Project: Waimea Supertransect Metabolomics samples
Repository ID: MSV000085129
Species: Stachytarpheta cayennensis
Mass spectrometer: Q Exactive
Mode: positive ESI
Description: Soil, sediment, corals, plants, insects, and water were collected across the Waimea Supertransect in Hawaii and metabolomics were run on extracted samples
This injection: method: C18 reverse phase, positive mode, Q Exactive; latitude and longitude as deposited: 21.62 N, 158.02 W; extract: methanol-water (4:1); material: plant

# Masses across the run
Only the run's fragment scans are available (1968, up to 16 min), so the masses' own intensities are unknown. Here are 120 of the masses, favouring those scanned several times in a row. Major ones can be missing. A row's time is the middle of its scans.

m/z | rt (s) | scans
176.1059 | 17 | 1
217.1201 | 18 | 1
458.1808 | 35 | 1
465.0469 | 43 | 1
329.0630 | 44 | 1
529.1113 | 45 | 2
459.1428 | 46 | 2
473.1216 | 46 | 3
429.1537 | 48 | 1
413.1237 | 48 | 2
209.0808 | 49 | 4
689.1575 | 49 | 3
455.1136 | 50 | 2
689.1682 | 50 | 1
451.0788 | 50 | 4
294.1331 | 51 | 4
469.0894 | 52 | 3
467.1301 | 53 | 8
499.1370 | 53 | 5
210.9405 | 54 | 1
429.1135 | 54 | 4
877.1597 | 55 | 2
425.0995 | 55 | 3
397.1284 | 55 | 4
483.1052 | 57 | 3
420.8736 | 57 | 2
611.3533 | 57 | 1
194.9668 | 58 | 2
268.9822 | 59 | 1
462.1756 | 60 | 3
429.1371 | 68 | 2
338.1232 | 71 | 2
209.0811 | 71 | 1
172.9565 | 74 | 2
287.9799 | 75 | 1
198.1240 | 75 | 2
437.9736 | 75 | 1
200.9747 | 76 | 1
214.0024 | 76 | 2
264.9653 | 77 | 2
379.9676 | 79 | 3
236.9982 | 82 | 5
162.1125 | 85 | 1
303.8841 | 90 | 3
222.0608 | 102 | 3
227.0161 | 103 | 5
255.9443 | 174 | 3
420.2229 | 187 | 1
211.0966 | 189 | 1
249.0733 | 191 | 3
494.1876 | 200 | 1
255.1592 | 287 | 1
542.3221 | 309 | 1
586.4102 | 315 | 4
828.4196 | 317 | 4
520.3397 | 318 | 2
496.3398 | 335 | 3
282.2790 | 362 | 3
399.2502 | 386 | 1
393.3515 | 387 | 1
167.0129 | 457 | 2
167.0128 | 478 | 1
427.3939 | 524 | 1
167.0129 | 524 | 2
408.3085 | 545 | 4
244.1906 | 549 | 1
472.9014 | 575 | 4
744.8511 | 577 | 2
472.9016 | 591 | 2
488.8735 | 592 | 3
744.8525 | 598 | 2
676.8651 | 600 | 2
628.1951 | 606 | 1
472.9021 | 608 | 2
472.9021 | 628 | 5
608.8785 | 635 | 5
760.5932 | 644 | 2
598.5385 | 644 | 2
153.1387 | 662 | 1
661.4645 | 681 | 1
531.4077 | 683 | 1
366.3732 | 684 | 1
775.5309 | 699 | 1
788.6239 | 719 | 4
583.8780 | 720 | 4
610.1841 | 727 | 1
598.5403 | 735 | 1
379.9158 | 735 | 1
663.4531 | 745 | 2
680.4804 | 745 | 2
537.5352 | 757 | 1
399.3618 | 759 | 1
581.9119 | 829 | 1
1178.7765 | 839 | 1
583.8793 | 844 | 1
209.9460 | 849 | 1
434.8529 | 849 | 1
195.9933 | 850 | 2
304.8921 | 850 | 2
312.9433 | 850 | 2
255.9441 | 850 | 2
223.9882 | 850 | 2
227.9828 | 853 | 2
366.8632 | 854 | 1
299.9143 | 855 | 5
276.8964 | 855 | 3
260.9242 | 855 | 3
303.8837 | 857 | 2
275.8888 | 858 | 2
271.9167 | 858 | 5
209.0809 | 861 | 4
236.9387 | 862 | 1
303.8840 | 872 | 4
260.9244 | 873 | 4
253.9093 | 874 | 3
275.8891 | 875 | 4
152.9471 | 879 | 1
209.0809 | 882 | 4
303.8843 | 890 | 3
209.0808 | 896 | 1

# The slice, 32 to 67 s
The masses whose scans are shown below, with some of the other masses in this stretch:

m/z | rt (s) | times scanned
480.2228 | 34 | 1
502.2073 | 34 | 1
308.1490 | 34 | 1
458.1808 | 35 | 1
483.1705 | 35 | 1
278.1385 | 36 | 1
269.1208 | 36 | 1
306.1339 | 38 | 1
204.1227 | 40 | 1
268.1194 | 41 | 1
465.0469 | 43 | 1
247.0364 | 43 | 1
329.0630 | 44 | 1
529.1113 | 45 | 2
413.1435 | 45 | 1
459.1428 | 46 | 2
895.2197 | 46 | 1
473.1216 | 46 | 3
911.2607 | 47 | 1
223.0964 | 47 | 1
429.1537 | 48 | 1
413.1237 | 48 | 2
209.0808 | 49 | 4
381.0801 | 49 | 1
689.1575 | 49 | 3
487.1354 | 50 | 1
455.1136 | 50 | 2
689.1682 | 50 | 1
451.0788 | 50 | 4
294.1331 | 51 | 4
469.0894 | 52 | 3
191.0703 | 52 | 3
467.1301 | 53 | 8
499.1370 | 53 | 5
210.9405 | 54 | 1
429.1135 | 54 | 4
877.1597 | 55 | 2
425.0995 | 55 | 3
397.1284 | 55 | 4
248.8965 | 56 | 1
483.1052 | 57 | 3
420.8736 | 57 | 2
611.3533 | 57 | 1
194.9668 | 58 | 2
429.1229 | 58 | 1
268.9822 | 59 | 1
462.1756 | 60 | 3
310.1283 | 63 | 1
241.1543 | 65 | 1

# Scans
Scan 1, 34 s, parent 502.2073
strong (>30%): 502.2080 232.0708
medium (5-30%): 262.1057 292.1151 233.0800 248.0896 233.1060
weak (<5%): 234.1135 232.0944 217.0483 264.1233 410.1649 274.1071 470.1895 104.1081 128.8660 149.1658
C24H33NNaO9+; most likely C24H33NO9 as [M+Na]+. No structure assigned. Estimated probability 0.77.
Ranked candidates for C24H33NO9 [M+Na]+:
- COc1cc(C(NCCO)C(CO)Oc2c(OC)cc(C=CCO)cc2OC)cc(OC)c1O (in silico) (0.20)
- none of these (0.80)
Peaks:
- 502.2080 = C24H33NNaO9+ precursor
- 264.1233 = C14H18NO4+
- 262.1057 = C12H17NNaO4+
- 248.0896 = C11H15NNaO4+
- 234.1135 = C13H16NO3+
- 233.1060 = C13H15NO3+•
- 233.0800 = C11H14NaO4+
- 232.0944 = C11H15NNaO3+
- 232.0708 = C11H13NaO4+•
- 217.0483 = C10H10NaO4+

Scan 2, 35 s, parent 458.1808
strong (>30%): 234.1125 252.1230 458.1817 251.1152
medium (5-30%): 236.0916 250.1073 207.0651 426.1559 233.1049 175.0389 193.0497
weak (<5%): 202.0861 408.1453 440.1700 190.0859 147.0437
Level 4: C24H27NO8 | [M+H]+.
Peaks:
- 458.1817 = C24H28NO8+ precursor
- 426.1559 = C23H24NO7+ loss of CH4O
- 408.1453 = C23H22NO6+
- 252.1230 = C13H18NO4+
- 251.1152 = C13H17NO4+•
- 250.1073 = C13H16NO4+
- 236.0916 = C12H14NO4+
- 234.1125 = C13H16NO3+
- 207.0651 = C11H11O4+
- 202.0861 = C12H12NO2+
- 193.0497 = C10H9O4+
- 175.0389 = C10H7O3+

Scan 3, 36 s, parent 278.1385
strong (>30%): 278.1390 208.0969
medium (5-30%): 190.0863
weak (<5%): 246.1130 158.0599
C15H20NO4+; most likely C15H19NO4 as [M+H]+. No structure assigned. Estimated probability 0.90.
Ranked candidates for C15H19NO4 [M+H]+:
- CCC(=O)c1cc2c(cc1NC(=O)C(C)C)OCCO2 (0.11)
- N-[3-acetyl-4-(oxiran-2-ylmethoxy)phenyl]butanamide, CCCC(=O)Nc1ccc(OCC2CO2)c(C(C)=O)c1 (0.04)
- CC=C1C2=CCCN3C(=O)OC(C1OC(=O)CCC)C23 (0.04)
- none of these (0.81)
Peaks:
- 278.1390 = C15H20NO4+ precursor
- 246.1130 = C14H16NO3+ loss of CH4O
- 208.0969 = C11H14NO3+ loss of C4H6O
- 190.0863 = C11H12NO2+ loss of C4H8O2

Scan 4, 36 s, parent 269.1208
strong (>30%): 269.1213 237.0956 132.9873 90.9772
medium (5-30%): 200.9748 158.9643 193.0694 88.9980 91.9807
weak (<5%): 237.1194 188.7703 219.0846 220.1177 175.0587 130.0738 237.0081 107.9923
Ion formula probably C13H18NO5+. What was isolated is the M+1 isotope of that ion.

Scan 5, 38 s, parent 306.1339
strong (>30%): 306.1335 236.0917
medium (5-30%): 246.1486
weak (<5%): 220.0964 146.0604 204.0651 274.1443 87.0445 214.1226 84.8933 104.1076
Formula candidates: C16H20NO5+, score 0.77. Under C16H20NO5+: peaks explained: 236.0917 C12H14NO4+, 146.0604 C9H8NO+. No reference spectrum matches.

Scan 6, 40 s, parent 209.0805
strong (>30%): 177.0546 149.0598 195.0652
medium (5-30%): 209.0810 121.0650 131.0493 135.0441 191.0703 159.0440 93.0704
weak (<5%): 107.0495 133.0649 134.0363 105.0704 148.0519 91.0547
Ion formula C11H13O4+; adduct and structure open. Estimated probability 1.00.
Peaks:
- 209.0810 = C11H13O4+ precursor
- 195.0652 = C10H11O4+ loss of CH2
- 191.0703 = C11H11O3+ loss of H2O
- 177.0546 = C10H9O3+ loss of CH4O
- 159.0440 = C10H7O2+
- 149.0598 = C9H9O2+ loss of C2H4O2
- 135.0441 = C8H7O2+ loss of C3H6O2
- 133.0649 = C9H9O+ loss of C2H4O3
- 131.0493 = C9H7O+ loss of C2H6O3
- 121.0650 = C8H9O+ loss of C3H4O3
- 107.0495 = C7H7O+
- 93.0704 = C7H9+

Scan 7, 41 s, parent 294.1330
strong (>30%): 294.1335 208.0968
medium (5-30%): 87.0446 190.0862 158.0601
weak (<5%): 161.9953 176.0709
Ion formula C15H20NO5+; adduct and structure open. Estimated probability 0.98.
Peaks:
- 294.1335 = C15H20NO5+ precursor
- 208.0968 = C11H14NO3+ loss of C4H6O2
- 190.0862 = C11H12NO2+
- 158.0601 = C10H8NO+
- 87.0446 = C4H7O2+

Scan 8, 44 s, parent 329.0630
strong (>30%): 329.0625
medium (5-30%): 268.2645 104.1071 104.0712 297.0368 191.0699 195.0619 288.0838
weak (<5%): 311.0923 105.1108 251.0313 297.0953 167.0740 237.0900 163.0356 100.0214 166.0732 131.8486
Mass differences fit CH4O to 297.0368. Formula: undetermined. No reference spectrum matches.

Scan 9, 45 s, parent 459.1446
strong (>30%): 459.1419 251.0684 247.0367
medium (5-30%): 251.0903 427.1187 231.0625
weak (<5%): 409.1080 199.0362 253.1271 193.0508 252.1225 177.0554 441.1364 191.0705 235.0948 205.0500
Formula: undetermined. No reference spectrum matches.

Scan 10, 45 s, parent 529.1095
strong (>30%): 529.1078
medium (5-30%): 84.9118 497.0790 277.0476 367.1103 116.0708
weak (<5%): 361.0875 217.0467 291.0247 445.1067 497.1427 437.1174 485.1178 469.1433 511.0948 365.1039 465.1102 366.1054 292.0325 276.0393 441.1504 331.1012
Formula: undetermined. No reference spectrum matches.

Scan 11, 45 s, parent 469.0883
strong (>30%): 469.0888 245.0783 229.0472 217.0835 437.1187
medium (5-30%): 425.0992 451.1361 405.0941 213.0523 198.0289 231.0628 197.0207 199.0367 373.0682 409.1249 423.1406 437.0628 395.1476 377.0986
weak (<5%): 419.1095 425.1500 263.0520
Mass differences fit CO2 to 425.0992. Formula candidates: C23H21N2O5S2+, score 0.50. The first would be C23H20N2O5S2 as [M+H]+. Under C23H21N2O5S2+: assigned ions: 437.1187 C23H21N2O5S+, 437.0628 C22H17N2O4S2+, 425.0992 C22H21N2O3S2+, 373.0682 C18H17N2O3S2+, 229.0472 C9H13N2OS2+, 213.0523 C9H13N2S2+, 199.0367 C8H11N2S2+. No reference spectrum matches.

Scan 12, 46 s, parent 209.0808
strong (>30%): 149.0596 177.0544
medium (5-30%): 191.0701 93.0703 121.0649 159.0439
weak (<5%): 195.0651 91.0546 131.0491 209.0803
Ion formula C11H13O4+; adduct and structure open. Estimated probability 1.00.
Peaks:
- 209.0803 = C11H13O4+ precursor
- 195.0651 = C10H11O4+ loss of CH2
- 191.0701 = C11H11O3+ loss of H2O
- 177.0544 = C10H9O3+ loss of CH4O
- 159.0439 = C10H7O2+
- 149.0596 = C9H9O2+ loss of C2H4O2
- 131.0491 = C9H7O+ loss of C2H6O3
- 121.0649 = C8H9O+ loss of C3H4O3
- 93.0703 = C7H9+
- 91.0546 = C7H7+

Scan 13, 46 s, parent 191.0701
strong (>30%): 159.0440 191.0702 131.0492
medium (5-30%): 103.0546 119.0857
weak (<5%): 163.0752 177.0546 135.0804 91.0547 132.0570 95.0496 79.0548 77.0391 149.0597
Ion formula C11H11O3+; adduct and structure open. Estimated probability 1.00.
Peaks:
- 191.0702 = C11H11O3+ precursor
- 163.0752 = C10H11O2+ loss of CO
- 159.0440 = C10H7O2+ loss of CH4O
- 131.0492 = C9H7O+ loss of C2H4O2
- 119.0857 = C9H11+ loss of C2O3
- 103.0546 = C8H7+ loss of C3H4O3

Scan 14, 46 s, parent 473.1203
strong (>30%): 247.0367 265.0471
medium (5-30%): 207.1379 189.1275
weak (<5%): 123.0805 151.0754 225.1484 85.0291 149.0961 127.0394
Formula candidates: C25H22NaO8+, score 0.32. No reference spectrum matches.

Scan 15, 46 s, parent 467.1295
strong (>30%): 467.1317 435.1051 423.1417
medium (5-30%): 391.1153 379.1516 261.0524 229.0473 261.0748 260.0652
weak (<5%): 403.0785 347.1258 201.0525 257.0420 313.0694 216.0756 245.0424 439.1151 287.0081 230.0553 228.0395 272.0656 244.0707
C23H24NaO9+; most likely C23H24O9 as [M+Na]+. No structure assigned. Estimated probability 0.94.
Peaks:
- 467.1317 = C23H24NaO9+ precursor
- 435.1051 = C22H20NaO8+ loss of CH4O
- 423.1417 = C22H24NaO7+ loss of CO2
- 391.1153 = C21H20NaO6+ loss of C2H4O3
- 379.1516 = C21H24NaO5+ loss of C2O4
- 347.1258 = C20H20NaO4+
- 313.0694 = C15H14NaO6+
- 261.0748 = C12H14NaO5+
- 261.0524 = C15H10NaO3+
- 257.0420 = C12H10NaO5+
- 245.0424 = C11H10NaO5+
- 229.0473 = C11H10NaO4+
- 201.0525 = C10H10NaO3+

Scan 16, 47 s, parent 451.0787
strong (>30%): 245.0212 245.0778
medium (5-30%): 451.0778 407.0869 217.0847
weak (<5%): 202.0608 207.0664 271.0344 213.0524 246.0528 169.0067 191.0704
Ion formula C22H20KO8+; adduct and structure open. Another ion of the same compound would help confirm this. Estimated probability 0.93.
Peaks:
- 451.0778 = C22H20KO8+ precursor
- 245.0212 = C11H10KO4+

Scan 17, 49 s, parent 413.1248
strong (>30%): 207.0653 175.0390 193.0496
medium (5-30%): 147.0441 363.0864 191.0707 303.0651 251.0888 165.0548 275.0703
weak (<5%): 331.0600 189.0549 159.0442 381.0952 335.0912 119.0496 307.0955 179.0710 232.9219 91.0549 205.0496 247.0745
Ion formula C22H21O8+; adduct and structure open. Estimated probability 0.98.
Peaks:
- 363.0864 = C21H15O6+
- 331.0600 = C20H11O5+
- 303.0651 = C19H11O4+
- 275.0703 = C18H11O3+
- 207.0653 = C11H11O4+
- 193.0496 = C10H9O4+
- 191.0707 = C11H11O3+
- 189.0549 = C11H9O3+
- 175.0390 = C10H7O3+
- 165.0548 = C9H9O3+
- 159.0442 = C10H7O2+
- 147.0441 = C9H7O2+

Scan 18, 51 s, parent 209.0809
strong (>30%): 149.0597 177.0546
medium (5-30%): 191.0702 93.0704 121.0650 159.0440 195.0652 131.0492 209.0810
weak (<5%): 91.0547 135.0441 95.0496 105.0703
Ion formula C11H13O4+; adduct and structure open. Estimated probability 1.00.
Peaks:
- 209.0810 = C11H13O4+ precursor
- 195.0652 = C10H11O4+ loss of CH2
- 191.0702 = C11H11O3+ loss of H2O
- 177.0546 = C10H9O3+ loss of CH4O
- 159.0440 = C10H7O2+
- 149.0597 = C9H9O2+ loss of C2H4O2
- 131.0492 = C9H7O+ loss of C2H6O3
- 121.0650 = C8H9O+ loss of C3H4O3
- 93.0704 = C7H9+
- 91.0547 = C7H7+

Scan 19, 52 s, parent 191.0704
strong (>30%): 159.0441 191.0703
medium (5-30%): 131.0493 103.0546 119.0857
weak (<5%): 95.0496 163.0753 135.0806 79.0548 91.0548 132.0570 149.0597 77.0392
Ion formula C11H11O3+; adduct and structure open. May be an in-source fragment. Estimated probability 1.00.
Peaks:
- 191.0703 = C11H11O3+ precursor
- 163.0753 = C10H11O2+ loss of CO
- 159.0441 = C10H7O2+ loss of CH4O
- 131.0493 = C9H7O+ loss of C2H4O2
- 119.0857 = C9H11+ loss of C2O3
- 103.0546 = C8H7+ loss of C3H4O3
- 95.0496 = C6H7O+ loss of C5H4O2

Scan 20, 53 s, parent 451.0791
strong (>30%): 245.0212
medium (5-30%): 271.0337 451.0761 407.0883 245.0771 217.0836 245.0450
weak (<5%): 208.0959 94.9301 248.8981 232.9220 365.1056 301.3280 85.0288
Ion formula C22H20KO8+; adduct and structure open. Another ion of the same compound would help confirm this. Estimated probability 0.92.
Peaks:
- 451.0761 = C22H20KO8+ precursor
- 245.0450 = C13H9O5+
- 245.0212 = C11H10KO4+

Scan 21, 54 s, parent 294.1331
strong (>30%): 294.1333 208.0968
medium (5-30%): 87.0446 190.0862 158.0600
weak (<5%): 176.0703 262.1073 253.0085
Ion formula C15H20NO5+; adduct and structure open. Estimated probability 0.98.
Peaks:
- 294.1333 = C15H20NO5+ precursor
- 208.0968 = C11H14NO3+ loss of C4H6O2
- 190.0862 = C11H12NO2+
- 158.0600 = C10H8NO+
- 87.0446 = C4H7O2+

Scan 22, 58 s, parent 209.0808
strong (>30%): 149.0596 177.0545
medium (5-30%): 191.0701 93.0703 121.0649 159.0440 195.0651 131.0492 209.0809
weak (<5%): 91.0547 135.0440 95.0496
Ion formula C11H13O4+; adduct and structure open. Estimated probability 1.00.
Peaks:
- 209.0809 = C11H13O4+ precursor
- 195.0651 = C10H11O4+ loss of CH2
- 191.0701 = C11H11O3+ loss of H2O
- 177.0545 = C10H9O3+ loss of CH4O
- 159.0440 = C10H7O2+
- 149.0596 = C9H9O2+ loss of C2H4O2
- 131.0492 = C9H7O+ loss of C2H6O3
- 121.0649 = C8H9O+ loss of C3H4O3
- 93.0703 = C7H9+
- 91.0547 = C7H7+

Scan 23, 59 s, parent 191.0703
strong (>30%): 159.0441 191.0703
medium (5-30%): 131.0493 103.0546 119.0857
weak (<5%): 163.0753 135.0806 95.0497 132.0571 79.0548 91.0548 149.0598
Ion formula C11H11O3+; adduct and structure open. Estimated probability 1.00.
Peaks:
- 191.0703 = C11H11O3+ precursor
- 163.0753 = C10H11O2+ loss of CO
- 159.0441 = C10H7O2+ loss of CH4O
- 135.0806 = C9H11O+ loss of C2O2
- 131.0493 = C9H7O+ loss of C2H4O2
- 119.0857 = C9H11+ loss of C2O3
- 103.0546 = C8H7+ loss of C3H4O3

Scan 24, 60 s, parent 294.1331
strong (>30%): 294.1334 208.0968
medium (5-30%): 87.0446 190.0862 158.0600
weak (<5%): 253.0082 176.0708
Ion formula C15H20NO5+; adduct and structure open. Estimated probability 0.98.
Peaks:
- 294.1334 = C15H20NO5+ precursor
- 208.0968 = C11H14NO3+ loss of C4H6O2
- 190.0862 = C11H12NO2+
- 158.0600 = C10H8NO+
- 87.0446 = C4H7O2+

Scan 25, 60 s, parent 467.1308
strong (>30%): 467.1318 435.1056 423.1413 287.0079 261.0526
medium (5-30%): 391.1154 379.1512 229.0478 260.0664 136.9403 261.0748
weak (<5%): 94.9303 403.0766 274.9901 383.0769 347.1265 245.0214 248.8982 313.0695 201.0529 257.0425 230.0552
C23H24NaO9+; most likely C23H24O9 as [M+Na]+. No structure assigned. Estimated probability 0.94.
Peaks:
- 467.1318 = C23H24NaO9+ precursor
- 435.1056 = C22H20NaO8+ loss of CH4O
- 423.1413 = C22H24NaO7+ loss of CO2
- 391.1154 = C21H20NaO6+ loss of C2H4O3
- 383.0769 = C20H15O8+
- 347.1265 = C20H20NaO4+
- 313.0695 = C15H14NaO6+
- 261.0748 = C12H14NaO5+
- 261.0526 = C15H10NaO3+
- 260.0664 = C12H13NaO5+•
- 257.0425 = C12H10NaO5+
- 229.0478 = C11H10NaO4+
- 201.0529 = C10H10NaO3+

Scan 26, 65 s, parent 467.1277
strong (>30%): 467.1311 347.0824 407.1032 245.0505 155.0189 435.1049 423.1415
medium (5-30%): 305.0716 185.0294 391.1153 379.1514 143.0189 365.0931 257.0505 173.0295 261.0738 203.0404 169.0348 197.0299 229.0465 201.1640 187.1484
Formula: undetermined. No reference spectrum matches.

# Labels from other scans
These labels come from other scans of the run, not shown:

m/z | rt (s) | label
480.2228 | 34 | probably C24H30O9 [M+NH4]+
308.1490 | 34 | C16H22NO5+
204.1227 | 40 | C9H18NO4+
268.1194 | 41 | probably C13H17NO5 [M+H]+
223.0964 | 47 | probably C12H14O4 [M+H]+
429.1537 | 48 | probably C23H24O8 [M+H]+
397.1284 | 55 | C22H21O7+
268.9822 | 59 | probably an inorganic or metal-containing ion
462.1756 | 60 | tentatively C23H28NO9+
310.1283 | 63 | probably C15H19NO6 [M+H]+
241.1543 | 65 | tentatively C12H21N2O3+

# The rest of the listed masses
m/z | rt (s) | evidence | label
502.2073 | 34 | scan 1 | probably C24H33NO9 [M+Na]+
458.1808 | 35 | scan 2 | probably C24H27NO8 [M+H]+
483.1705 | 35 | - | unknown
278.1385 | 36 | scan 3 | probably C15H19NO4 [M+H]+
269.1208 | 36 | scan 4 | perhaps an isotope peak of C13H18NO5+
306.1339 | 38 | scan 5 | unknown
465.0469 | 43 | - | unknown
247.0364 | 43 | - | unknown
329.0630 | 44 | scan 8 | unknown
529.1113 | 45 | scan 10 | unknown
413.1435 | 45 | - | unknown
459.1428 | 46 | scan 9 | unknown
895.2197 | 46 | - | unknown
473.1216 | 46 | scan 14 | unknown
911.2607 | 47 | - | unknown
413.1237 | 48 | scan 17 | C22H21O8+
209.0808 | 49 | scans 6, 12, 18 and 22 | C11H13O4+
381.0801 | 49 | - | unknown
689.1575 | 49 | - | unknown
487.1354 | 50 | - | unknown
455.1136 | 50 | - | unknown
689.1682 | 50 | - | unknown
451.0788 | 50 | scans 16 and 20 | probably C22H20KO8+
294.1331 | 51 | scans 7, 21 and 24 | C15H20NO5+
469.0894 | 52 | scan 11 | unknown
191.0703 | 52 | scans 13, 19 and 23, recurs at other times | C11H11O3+ (perhaps background, or a peak's tail)
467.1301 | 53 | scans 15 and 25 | probably C23H24O9 [M+Na]+
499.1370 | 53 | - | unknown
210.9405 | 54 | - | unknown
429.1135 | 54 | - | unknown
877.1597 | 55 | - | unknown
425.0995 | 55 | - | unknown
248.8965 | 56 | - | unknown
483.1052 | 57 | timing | probably [M+K]+ of the molecule that gives 467.1301 (C23H24O9)
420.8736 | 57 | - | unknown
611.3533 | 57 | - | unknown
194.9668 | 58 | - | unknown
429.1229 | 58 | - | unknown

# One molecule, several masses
- At 53 s, 2 masses probably come from one molecule, C23H24O9: 467.1301 [M+Na]+ and 483.1052 [M+K]+.